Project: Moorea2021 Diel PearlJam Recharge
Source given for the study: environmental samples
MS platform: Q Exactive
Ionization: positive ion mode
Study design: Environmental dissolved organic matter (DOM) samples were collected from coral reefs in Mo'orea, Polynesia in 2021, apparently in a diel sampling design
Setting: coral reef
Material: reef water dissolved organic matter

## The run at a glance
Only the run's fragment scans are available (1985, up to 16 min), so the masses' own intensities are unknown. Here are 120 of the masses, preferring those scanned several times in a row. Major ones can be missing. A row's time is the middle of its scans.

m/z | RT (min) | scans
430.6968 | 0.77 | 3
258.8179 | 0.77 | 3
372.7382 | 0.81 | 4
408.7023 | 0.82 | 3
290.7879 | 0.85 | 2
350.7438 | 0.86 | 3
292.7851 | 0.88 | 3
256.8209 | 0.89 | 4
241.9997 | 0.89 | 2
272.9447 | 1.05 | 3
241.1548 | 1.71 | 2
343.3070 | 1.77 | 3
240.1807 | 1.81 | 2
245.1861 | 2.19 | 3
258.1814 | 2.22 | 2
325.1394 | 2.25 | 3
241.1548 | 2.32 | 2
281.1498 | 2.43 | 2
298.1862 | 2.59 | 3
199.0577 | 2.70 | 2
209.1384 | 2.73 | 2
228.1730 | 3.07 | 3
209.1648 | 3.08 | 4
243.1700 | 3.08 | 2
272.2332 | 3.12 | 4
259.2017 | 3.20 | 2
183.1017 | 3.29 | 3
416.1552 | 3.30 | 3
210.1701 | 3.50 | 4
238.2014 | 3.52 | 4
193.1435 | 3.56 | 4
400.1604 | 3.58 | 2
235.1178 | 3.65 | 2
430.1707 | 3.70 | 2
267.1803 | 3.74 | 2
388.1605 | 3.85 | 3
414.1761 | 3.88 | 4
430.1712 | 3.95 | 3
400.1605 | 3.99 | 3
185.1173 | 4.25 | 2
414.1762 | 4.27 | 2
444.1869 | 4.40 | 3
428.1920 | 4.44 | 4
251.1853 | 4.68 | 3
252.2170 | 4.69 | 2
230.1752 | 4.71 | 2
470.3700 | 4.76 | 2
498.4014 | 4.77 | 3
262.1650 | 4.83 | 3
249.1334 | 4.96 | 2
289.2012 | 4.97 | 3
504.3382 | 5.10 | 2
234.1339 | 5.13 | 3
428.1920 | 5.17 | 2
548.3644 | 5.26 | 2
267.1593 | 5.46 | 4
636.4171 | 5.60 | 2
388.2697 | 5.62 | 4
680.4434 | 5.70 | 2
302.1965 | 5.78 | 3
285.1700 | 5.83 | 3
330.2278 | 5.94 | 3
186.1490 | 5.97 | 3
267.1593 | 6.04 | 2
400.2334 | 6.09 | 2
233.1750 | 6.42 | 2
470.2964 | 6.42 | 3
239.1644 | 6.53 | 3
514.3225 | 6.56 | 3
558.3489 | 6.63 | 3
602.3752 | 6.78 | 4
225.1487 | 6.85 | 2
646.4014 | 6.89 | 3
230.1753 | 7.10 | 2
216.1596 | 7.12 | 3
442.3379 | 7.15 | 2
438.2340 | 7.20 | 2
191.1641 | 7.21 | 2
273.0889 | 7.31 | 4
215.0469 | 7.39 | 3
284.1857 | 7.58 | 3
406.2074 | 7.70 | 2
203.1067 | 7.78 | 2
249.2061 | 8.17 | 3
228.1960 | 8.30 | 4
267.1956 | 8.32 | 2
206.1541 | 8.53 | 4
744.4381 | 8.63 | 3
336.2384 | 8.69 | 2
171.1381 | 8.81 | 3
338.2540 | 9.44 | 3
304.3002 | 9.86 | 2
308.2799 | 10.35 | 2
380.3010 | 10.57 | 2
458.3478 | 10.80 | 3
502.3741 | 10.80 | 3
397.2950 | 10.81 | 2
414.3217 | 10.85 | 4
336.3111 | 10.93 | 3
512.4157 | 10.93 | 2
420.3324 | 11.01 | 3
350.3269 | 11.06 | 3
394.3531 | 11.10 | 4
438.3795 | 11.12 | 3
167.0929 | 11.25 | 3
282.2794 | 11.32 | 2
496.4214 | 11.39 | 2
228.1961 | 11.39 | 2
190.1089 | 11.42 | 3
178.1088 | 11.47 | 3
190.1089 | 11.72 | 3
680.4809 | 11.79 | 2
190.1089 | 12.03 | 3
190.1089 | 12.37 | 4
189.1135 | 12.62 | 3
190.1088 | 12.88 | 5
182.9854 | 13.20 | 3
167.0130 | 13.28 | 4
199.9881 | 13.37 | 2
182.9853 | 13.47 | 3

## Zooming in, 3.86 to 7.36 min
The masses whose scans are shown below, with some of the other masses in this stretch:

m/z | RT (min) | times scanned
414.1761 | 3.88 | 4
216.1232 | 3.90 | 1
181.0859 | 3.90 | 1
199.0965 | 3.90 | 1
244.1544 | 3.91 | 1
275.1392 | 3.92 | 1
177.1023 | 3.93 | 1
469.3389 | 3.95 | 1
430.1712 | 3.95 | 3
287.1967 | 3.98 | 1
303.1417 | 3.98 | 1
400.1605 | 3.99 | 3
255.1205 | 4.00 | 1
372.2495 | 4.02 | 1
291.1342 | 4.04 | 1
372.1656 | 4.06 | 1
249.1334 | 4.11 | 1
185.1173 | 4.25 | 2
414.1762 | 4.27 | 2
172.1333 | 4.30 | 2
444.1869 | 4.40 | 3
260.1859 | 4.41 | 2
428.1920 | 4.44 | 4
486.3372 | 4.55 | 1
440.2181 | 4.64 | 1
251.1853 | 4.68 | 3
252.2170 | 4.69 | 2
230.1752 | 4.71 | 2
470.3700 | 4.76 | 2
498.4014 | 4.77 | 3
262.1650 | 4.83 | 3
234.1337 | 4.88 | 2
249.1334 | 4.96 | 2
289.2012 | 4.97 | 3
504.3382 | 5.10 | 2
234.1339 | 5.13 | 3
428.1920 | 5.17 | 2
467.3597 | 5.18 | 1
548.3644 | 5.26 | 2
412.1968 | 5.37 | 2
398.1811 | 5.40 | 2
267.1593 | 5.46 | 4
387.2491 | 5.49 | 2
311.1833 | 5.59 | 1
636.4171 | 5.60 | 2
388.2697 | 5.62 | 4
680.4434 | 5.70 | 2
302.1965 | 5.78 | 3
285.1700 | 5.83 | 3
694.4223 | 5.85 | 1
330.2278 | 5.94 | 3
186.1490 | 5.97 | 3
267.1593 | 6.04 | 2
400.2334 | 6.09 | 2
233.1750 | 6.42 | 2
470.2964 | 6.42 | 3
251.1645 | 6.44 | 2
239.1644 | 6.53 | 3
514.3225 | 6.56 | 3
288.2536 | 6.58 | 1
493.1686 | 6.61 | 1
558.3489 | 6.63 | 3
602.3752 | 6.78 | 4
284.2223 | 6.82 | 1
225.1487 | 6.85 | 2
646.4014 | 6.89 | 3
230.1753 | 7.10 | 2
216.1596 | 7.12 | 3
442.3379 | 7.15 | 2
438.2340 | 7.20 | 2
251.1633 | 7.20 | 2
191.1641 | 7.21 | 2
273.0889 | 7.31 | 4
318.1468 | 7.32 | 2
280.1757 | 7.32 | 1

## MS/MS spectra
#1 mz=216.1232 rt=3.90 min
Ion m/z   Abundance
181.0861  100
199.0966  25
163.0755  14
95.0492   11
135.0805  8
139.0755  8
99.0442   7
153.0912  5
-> The ion is C10H18NO4+.
Assigned peaks:
95.0492: C6H7O+
99.0442: C5H7O2+
135.0805: C9H11O+
139.0755: C8H11O2+
153.0912: C9H13O2+
163.0755: C10H11O2+
181.0861: C10H13O3+
199.0966: C10H15O4+

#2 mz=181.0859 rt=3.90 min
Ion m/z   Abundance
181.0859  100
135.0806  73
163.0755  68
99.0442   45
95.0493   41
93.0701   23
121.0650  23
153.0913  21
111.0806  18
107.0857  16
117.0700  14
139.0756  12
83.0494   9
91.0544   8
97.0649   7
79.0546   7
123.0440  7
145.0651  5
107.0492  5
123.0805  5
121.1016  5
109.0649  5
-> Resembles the [M+H-H2O]+ spectrum of 3,4-dihydroxyphenylglycol (OCC(O)c1ccc(O)c(O)c1, m/z 153.0546); the precursor differs by +C2H4. (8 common, 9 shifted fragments) That gives C10H13O3+. The link is tentative.
Assigned peaks:
79.0546: C6H7+
83.0494: C5H7O+
93.0701: C7H9+
95.0493: C6H7O+
97.0649: C6H9O+
107.0492: C7H7O+
107.0857: C8H11+
111.0806: C7H11O+
121.0650: C8H9O+
123.0440: C7H7O2+
123.0805: C8H11O+
135.0806: C9H11O+
139.0756: C8H11O2+
153.0913: C9H13O2+
163.0755: C10H11O2+
181.0859: precursor

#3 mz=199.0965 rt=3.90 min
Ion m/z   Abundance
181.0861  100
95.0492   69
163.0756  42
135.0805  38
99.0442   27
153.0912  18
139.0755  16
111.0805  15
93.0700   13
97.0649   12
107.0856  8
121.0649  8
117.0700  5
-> The ion is C10H15O4+.
Assigned peaks:
93.0700: C7H9+
95.0492: C6H7O+
97.0649: C6H9O+
99.0442: C5H7O2+
107.0856: C8H11+
111.0805: C7H11O+
117.0700: C9H9+
121.0649: C8H9O+
135.0805: C9H11O+
139.0755: C8H11O2+
153.0912: C9H13O2+
163.0756: C10H11O2+
181.0861: C10H13O3+

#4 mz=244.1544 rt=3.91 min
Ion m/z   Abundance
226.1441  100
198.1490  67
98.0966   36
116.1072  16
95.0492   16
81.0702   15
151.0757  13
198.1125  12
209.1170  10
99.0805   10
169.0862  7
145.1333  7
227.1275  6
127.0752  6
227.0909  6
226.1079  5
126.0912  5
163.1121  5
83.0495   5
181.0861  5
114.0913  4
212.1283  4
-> The ion is C12H22NO4+.
Assigned peaks:
81.0702: C6H9+
83.0495: C5H7O+
95.0492: C6H7O+
98.0966: C6H12N+
99.0805: C6H11O+
114.0913: C6H12NO+
116.1072: C6H14NO+
126.0912: C7H12NO+
127.0752: C7H11O2+
151.0757: C9H11O2+
163.1121: C11H15O+
169.0862: C9H13O3+
181.0861: C10H13O3+
198.1125: C10H16NO3+
198.1490: C11H20NO2+
209.1170: C12H17O3+
212.1283: C11H18NO3+
226.1441: C12H20NO3+
227.1275: C12H19O4+

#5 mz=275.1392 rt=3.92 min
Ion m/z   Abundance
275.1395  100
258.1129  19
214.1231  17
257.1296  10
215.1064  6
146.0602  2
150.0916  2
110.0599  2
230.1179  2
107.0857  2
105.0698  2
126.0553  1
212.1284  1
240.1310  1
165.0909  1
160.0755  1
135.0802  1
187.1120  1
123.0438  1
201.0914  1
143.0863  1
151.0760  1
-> The ion is C15H19N2O3+.
Assigned peaks:
105.0698: C8H9+
107.0857: C8H11+
110.0599: C6H8NO+
123.0438: C7H7O2+
126.0553: C6H8NO2+
135.0802: C9H11O+
143.0863: C11H11+
146.0602: C9H8NO+
150.0916: C9H12NO+
151.0760: C9H11O2+
160.0755: C10H10NO+
165.0909: C10H13O2+
187.1120: C13H15O+
201.0914: C13H13O2+
214.1231: C14H16NO+
215.1064: C14H15O2+
230.1179: C14H16NO2+
257.1296: C15H17N2O2+
258.1129: C15H16NO3+
275.1395: precursor

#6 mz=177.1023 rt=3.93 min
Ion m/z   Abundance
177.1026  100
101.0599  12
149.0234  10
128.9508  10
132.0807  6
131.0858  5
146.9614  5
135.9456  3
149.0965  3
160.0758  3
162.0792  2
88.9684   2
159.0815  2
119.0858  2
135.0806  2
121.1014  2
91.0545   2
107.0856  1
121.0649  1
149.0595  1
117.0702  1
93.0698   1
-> C10H13N2O+; most likely C10H12N2O as [M+H]+. No structure assigned.

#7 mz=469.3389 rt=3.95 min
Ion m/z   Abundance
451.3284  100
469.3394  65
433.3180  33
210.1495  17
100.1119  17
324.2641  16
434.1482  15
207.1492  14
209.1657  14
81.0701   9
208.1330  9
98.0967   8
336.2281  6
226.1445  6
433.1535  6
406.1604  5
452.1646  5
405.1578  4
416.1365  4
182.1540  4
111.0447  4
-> C24H45N4O5+; most likely C24H44N4O5 as [M+H]+. No structure assigned. Likely class: Lactams.
Assigned peaks:
81.0701: C6H9+
98.0967: C6H12N+
100.1119: C6H14N+
111.0447: C6H7O2+
182.1540: C11H20NO+
207.1492: C12H19N2O+
208.1330: C12H18NO2+
209.1657: C12H21N2O+
210.1495: C12H20NO2+
226.1445: C12H20NO3+
324.2641: C18H34N3O2+
336.2281: C18H30N3O3+
433.3180: C24H41N4O3+
451.3284: C24H43N4O4+
469.3394: precursor

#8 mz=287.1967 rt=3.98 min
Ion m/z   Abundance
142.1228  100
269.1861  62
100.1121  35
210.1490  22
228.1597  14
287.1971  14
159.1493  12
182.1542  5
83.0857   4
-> C14H27N2O4+; most likely C14H26N2O4 as [M+H]+. No structure assigned. Likely class: Fatty Acyls.
Assigned peaks:
83.0857: C6H11+
100.1121: C6H14N+
142.1228: C8H16NO+
159.1493: C8H19N2O+
182.1542: C11H20NO+
210.1490: C12H20NO2+
228.1597: C12H22NO3+
269.1861: C14H25N2O3+
287.1971: precursor
Ranked candidates for C14H26N2O4 [M+H]+:
0.17 CC(=O)NCCCCCCNC(=O)CCCCC(=O)O (in silico)
0.83 something else

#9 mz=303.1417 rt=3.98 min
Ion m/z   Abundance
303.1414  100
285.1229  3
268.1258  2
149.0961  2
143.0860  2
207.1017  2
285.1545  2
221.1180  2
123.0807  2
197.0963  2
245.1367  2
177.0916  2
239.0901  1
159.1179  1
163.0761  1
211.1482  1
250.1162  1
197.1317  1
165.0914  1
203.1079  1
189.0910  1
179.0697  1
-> Ion formula probably C12H24NaO7+. Another ion of the same compound would help confirm this.
Assigned peaks:
123.0807: C8H11O+
143.0860: C11H11+
149.0961: C10H13O+
159.1179: C12H15+
163.0761: C10H11O2+
165.0914: C10H13O2+
177.0916: C11H13O2+
179.0697: C10H11O3+
207.1017: C12H15O3+
245.1367: C10H22NaO5+
303.1414: precursor

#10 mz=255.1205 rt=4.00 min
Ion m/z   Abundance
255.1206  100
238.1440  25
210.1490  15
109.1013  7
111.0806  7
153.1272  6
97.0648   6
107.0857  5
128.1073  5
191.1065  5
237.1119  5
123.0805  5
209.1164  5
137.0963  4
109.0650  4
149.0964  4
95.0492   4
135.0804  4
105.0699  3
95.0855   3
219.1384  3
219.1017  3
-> The ion is C11H20NaO5+. Another ion of the same compound would help confirm this.
Assigned peaks:
95.0492: C6H7O+
95.0855: C7H11+
97.0648: C6H9O+
105.0699: C8H9+
107.0857: C8H11+
109.0650: C7H9O+
109.1013: C8H13+
111.0806: C7H11O+
123.0805: C8H11O+
135.0804: C9H11O+
137.0963: C9H13O+
149.0964: C10H13O+
153.1272: C10H17O+
255.1206: precursor

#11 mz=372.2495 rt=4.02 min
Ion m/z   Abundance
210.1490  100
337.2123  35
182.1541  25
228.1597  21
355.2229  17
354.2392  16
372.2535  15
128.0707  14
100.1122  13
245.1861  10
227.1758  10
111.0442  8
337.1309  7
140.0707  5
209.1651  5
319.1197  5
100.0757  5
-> C18H34N3O5+; most likely C18H33N3O5 as [M+H]+. No structure assigned.
Assigned peaks:
100.0757: C5H10NO+
100.1122: C6H14N+
111.0442: C6H7O2+
128.0707: C6H10NO2+
140.0707: C7H10NO2+
182.1541: C11H20NO+
209.1651: C12H21N2O+
210.1490: C12H20NO2+
227.1758: C12H23N2O2+
228.1597: C12H22NO3+
245.1861: C12H25N2O3+
337.2123: C18H29N2O4+
354.2392: C18H32N3O4+
355.2229: C18H31N2O5+
372.2535: precursor

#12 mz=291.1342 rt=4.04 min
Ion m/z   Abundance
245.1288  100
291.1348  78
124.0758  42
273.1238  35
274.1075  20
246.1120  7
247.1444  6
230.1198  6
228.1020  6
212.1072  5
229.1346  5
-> The ion is C15H19N2O4+.
Assigned peaks:
124.0758: C7H10NO+
212.1072: C14H14NO+
228.1020: C14H14NO2+
229.1346: C14H17N2O+
245.1288: C14H17N2O2+
246.1120: C14H16NO3+
247.1444: C14H19N2O2+
273.1238: C15H17N2O3+
274.1075: C15H16NO4+
291.1348: precursor

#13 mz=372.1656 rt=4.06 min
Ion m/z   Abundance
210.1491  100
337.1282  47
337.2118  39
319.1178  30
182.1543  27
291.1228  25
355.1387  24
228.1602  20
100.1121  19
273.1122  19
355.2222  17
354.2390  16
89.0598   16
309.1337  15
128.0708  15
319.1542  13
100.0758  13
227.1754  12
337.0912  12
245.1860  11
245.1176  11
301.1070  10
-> The ion is C17H26NO8+.
Assigned peaks:
89.0598: C4H9O2+
182.1543: C11H20NO+
210.1491: C12H20NO2+
228.1602: C12H22NO3+
245.1176: C15H17O3+
273.1122: C16H17O4+
291.1228: C16H19O5+
301.1070: C17H17O5+
309.1337: C16H21O6+
319.1178: C17H19O6+
337.1282: C17H21O7+
355.1387: C17H23O8+

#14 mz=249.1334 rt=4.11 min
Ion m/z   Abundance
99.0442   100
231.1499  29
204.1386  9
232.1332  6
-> C11H21O6+; most likely C11H20O6 as [M+H]+. No structure assigned.
Assigned peaks:
99.0442: C5H7O2+
Ranked candidates for C11H20O6 [M+H]+:
0.13 2-[2-[2-(2-hydroxyethoxy)ethoxy]ethoxy]ethyl prop-2-enoate, C=CC(=O)OCCOCCOCCOCCO
0.87 something else

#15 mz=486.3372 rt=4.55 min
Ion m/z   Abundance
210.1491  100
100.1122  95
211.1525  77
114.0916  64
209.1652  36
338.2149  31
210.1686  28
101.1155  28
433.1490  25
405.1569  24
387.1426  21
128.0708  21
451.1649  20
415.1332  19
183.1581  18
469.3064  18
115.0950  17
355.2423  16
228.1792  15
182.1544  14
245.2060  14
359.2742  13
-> The ion is C24H45N4O6+. What was isolated is the M+1 isotope of that ion.

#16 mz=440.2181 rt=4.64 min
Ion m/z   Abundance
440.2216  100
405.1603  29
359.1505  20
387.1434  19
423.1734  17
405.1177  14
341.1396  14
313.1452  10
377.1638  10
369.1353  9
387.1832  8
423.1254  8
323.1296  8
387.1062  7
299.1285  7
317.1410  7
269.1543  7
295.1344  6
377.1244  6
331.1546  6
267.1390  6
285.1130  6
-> No formula scored well. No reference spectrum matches.

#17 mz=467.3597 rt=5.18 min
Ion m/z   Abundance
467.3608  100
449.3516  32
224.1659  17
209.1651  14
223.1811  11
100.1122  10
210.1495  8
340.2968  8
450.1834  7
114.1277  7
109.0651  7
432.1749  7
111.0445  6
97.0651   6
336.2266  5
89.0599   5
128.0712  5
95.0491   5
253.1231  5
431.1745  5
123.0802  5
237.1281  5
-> C25H47N4O4+; most likely C25H46N4O4 as [M+H]+. No structure assigned. Likely class: Lactams.
Assigned peaks:
95.0491: C6H7O+
97.0651: C6H9O+
100.1122: C6H14N+
109.0651: C7H9O+
111.0445: C6H7O2+
114.1277: C7H16N+
123.0802: C8H11O+
128.0712: C6H10NO2+
209.1651: C12H21N2O+
210.1495: C12H20NO2+
223.1811: C13H23N2O+
237.1281: C17H17O+
253.1231: C17H17O2+
340.2968: C19H38N3O2+
467.3608: precursor

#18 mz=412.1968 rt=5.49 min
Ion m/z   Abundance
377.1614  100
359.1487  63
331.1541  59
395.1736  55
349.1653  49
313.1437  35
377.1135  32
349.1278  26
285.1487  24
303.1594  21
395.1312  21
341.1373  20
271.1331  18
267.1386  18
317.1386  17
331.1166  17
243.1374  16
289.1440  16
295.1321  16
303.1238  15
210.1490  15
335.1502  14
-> C20H30NO8+; most likely C20H26O8 as [M+NH4]+. No structure assigned.
Assigned peaks:
210.1490: C12H20NO2+
243.1374: C16H19O2+
267.1386: C18H19O2+
271.1331: C17H19O3+
285.1487: C18H21O3+
289.1440: C17H21O4+
303.1238: C17H19O5+
303.1594: C18H23O4+
313.1437: C19H21O4+
317.1386: C18H21O5+
331.1541: C19H23O5+
335.1502: C18H23O6+
349.1278: C18H21O7+
349.1653: C19H25O6+
359.1487: C20H23O6+

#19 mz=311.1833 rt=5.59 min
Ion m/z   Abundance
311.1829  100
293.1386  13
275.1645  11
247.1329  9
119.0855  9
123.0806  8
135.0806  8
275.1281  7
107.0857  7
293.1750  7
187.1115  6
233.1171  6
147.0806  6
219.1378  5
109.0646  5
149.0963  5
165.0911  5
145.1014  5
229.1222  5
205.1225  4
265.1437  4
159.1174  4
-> Low-mass fragments fit 159.1174 C12H15+, 145.1014 C11H13+, 119.0855 C9H11+, 109.0646 C7H9O+, 107.0857 C8H11+. No formula scored well. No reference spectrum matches.

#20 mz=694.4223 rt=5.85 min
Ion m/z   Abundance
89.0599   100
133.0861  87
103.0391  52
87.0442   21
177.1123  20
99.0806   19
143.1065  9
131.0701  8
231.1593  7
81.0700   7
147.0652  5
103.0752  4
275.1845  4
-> C30H64NO16+; most likely C30H60O16 as [M+NH4]+. No structure assigned.
Assigned peaks:
81.0700: C6H9+
87.0442: C4H7O2+
89.0599: C4H9O2+
99.0806: C6H11O+
103.0391: C4H7O3+
103.0752: C5H11O2+
131.0701: C6H11O3+
133.0861: C6H13O3+
143.1065: C8H15O2+
147.0652: C6H11O4+
177.1123: C8H17O4+
231.1593: C12H23O4+

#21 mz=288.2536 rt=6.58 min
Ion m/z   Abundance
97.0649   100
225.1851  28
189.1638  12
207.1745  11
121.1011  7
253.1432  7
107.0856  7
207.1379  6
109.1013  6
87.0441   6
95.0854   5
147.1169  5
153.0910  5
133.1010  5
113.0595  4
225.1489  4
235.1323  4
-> C16H34NO3+; most likely C16H30O3 as [M+NH4]+. No structure assigned.
Assigned peaks:
87.0441: C4H7O2+
95.0854: C7H11+
97.0649: C6H9O+
107.0856: C8H11+
109.1013: C8H13+
113.0595: C6H9O2+
121.1011: C9H13+
133.1010: C10H13+
147.1169: C11H15+
153.0910: C9H13O2+
189.1638: C14H21+
207.1745: C14H23O+
225.1851: C14H25O2+

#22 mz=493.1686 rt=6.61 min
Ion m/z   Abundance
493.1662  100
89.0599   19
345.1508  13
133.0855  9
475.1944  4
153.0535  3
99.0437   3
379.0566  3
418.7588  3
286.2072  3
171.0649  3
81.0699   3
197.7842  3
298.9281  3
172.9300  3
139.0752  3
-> Ion formula probably C22H30NaO11+.
Assigned peaks:
81.0699: C6H9+
89.0599: C4H9O2+
99.0437: C5H7O2+
133.0855: C6H13O3+
139.0752: C8H11O2+
171.0649: C8H11O4+
493.1662: precursor

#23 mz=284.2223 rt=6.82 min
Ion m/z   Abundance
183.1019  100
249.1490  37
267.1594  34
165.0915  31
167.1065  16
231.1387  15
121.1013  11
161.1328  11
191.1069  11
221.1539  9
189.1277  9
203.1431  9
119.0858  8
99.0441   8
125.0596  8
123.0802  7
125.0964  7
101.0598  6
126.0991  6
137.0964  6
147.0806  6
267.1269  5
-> Ion formula probably C16H30NO3+.

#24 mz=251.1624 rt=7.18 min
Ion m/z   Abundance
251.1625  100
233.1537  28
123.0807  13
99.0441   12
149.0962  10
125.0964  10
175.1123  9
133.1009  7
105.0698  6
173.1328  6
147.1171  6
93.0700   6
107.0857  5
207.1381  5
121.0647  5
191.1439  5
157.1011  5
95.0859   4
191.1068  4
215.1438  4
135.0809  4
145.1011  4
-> Low-mass fragments fit 149.0962 C10H13O+, 145.1011 C11H13+, 133.1009 C10H13+, 125.0964 C8H13O+, 121.0647 C8H9O+, 107.0857 C8H11+, 105.0698 C8H9+, 99.0441 C5H7O2+, 95.0859 C7H11+, 93.0700 C7H9+. No formula scored well. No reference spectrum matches.

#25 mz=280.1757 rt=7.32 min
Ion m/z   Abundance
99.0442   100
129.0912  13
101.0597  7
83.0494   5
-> C12H26NO6+; most likely C12H22O6 as [M+NH4]+. No structure assigned.
Assigned peaks:
83.0494: C5H7O+
99.0442: C5H7O2+
101.0597: C5H9O2+
129.0912: C7H13O2+

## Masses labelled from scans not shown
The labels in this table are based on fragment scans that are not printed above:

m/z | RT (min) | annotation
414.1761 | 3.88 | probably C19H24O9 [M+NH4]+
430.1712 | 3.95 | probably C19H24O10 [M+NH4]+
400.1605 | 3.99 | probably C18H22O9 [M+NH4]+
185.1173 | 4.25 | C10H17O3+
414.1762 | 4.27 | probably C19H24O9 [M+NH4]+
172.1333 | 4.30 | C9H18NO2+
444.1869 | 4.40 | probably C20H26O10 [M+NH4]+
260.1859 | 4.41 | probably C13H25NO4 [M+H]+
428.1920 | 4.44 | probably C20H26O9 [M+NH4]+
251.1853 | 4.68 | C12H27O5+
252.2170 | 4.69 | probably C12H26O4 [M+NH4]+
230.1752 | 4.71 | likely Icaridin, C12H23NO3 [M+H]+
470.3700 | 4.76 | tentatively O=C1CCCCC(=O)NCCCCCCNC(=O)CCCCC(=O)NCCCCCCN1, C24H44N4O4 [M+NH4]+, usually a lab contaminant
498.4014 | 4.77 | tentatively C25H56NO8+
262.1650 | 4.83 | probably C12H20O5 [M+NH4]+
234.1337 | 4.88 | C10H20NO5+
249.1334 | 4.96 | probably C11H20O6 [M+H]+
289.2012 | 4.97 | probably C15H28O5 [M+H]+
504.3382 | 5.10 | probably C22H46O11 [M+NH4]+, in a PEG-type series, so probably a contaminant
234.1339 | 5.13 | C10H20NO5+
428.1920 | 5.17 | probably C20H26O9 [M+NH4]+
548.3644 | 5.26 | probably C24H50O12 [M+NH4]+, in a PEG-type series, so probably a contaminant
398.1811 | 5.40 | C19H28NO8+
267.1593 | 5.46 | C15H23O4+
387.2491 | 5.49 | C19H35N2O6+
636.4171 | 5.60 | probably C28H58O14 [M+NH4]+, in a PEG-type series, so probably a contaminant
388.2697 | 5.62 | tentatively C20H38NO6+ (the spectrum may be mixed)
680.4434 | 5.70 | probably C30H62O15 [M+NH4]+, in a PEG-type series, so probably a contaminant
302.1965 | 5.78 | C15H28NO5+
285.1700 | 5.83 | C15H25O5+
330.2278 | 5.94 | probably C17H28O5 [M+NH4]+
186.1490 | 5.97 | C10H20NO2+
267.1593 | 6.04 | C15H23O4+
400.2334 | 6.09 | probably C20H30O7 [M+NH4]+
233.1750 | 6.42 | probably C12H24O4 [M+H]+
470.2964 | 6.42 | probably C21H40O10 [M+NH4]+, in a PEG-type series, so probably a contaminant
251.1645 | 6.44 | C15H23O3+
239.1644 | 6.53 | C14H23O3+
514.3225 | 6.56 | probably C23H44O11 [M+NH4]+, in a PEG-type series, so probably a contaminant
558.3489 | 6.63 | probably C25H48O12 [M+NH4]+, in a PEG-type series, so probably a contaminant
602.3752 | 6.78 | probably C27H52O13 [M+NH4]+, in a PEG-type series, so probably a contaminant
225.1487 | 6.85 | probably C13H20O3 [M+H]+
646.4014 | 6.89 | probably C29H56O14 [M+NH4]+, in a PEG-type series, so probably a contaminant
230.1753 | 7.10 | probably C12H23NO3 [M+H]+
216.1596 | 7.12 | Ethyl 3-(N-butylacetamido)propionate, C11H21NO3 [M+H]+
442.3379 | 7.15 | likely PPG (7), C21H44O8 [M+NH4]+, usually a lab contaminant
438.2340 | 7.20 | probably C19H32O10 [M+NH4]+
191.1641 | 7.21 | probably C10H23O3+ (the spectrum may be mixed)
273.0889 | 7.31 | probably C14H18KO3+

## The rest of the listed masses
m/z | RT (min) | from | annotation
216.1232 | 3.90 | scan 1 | C10H18NO4+
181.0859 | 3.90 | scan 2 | C10H13O3+
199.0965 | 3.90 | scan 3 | C10H15O4+
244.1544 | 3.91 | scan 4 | C12H22NO4+
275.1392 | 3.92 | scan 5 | C15H19N2O3+
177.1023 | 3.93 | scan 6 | probably C10H12N2O [M+H]+
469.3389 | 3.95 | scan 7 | probably C24H44N4O5 [M+H]+
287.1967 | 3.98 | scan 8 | probably C14H26N2O4 [M+H]+
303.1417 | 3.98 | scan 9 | tentatively C12H24NaO7+
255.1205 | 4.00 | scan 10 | probably C11H20NaO5+
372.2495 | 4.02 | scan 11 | probably C18H33N3O5 [M+H]+
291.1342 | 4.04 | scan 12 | C15H19N2O4+
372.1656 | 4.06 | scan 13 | C17H26NO8+
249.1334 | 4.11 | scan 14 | probably C11H20O6 [M+H]+
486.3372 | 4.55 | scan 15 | perhaps an isotope peak of C24H45N4O6+
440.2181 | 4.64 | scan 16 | unlabelled
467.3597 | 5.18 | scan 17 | probably C25H46N4O4 [M+H]+
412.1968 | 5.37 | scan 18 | probably C20H26O8 [M+NH4]+
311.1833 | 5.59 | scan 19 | unlabelled
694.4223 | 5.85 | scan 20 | probably C30H60O16 [M+NH4]+
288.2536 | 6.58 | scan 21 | probably C16H30O3 [M+NH4]+
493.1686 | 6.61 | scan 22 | tentatively C22H30NaO11+
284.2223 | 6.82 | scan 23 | tentatively C16H30NO3+
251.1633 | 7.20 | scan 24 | unlabelled
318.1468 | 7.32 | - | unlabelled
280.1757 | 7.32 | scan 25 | probably C12H22O6 [M+NH4]+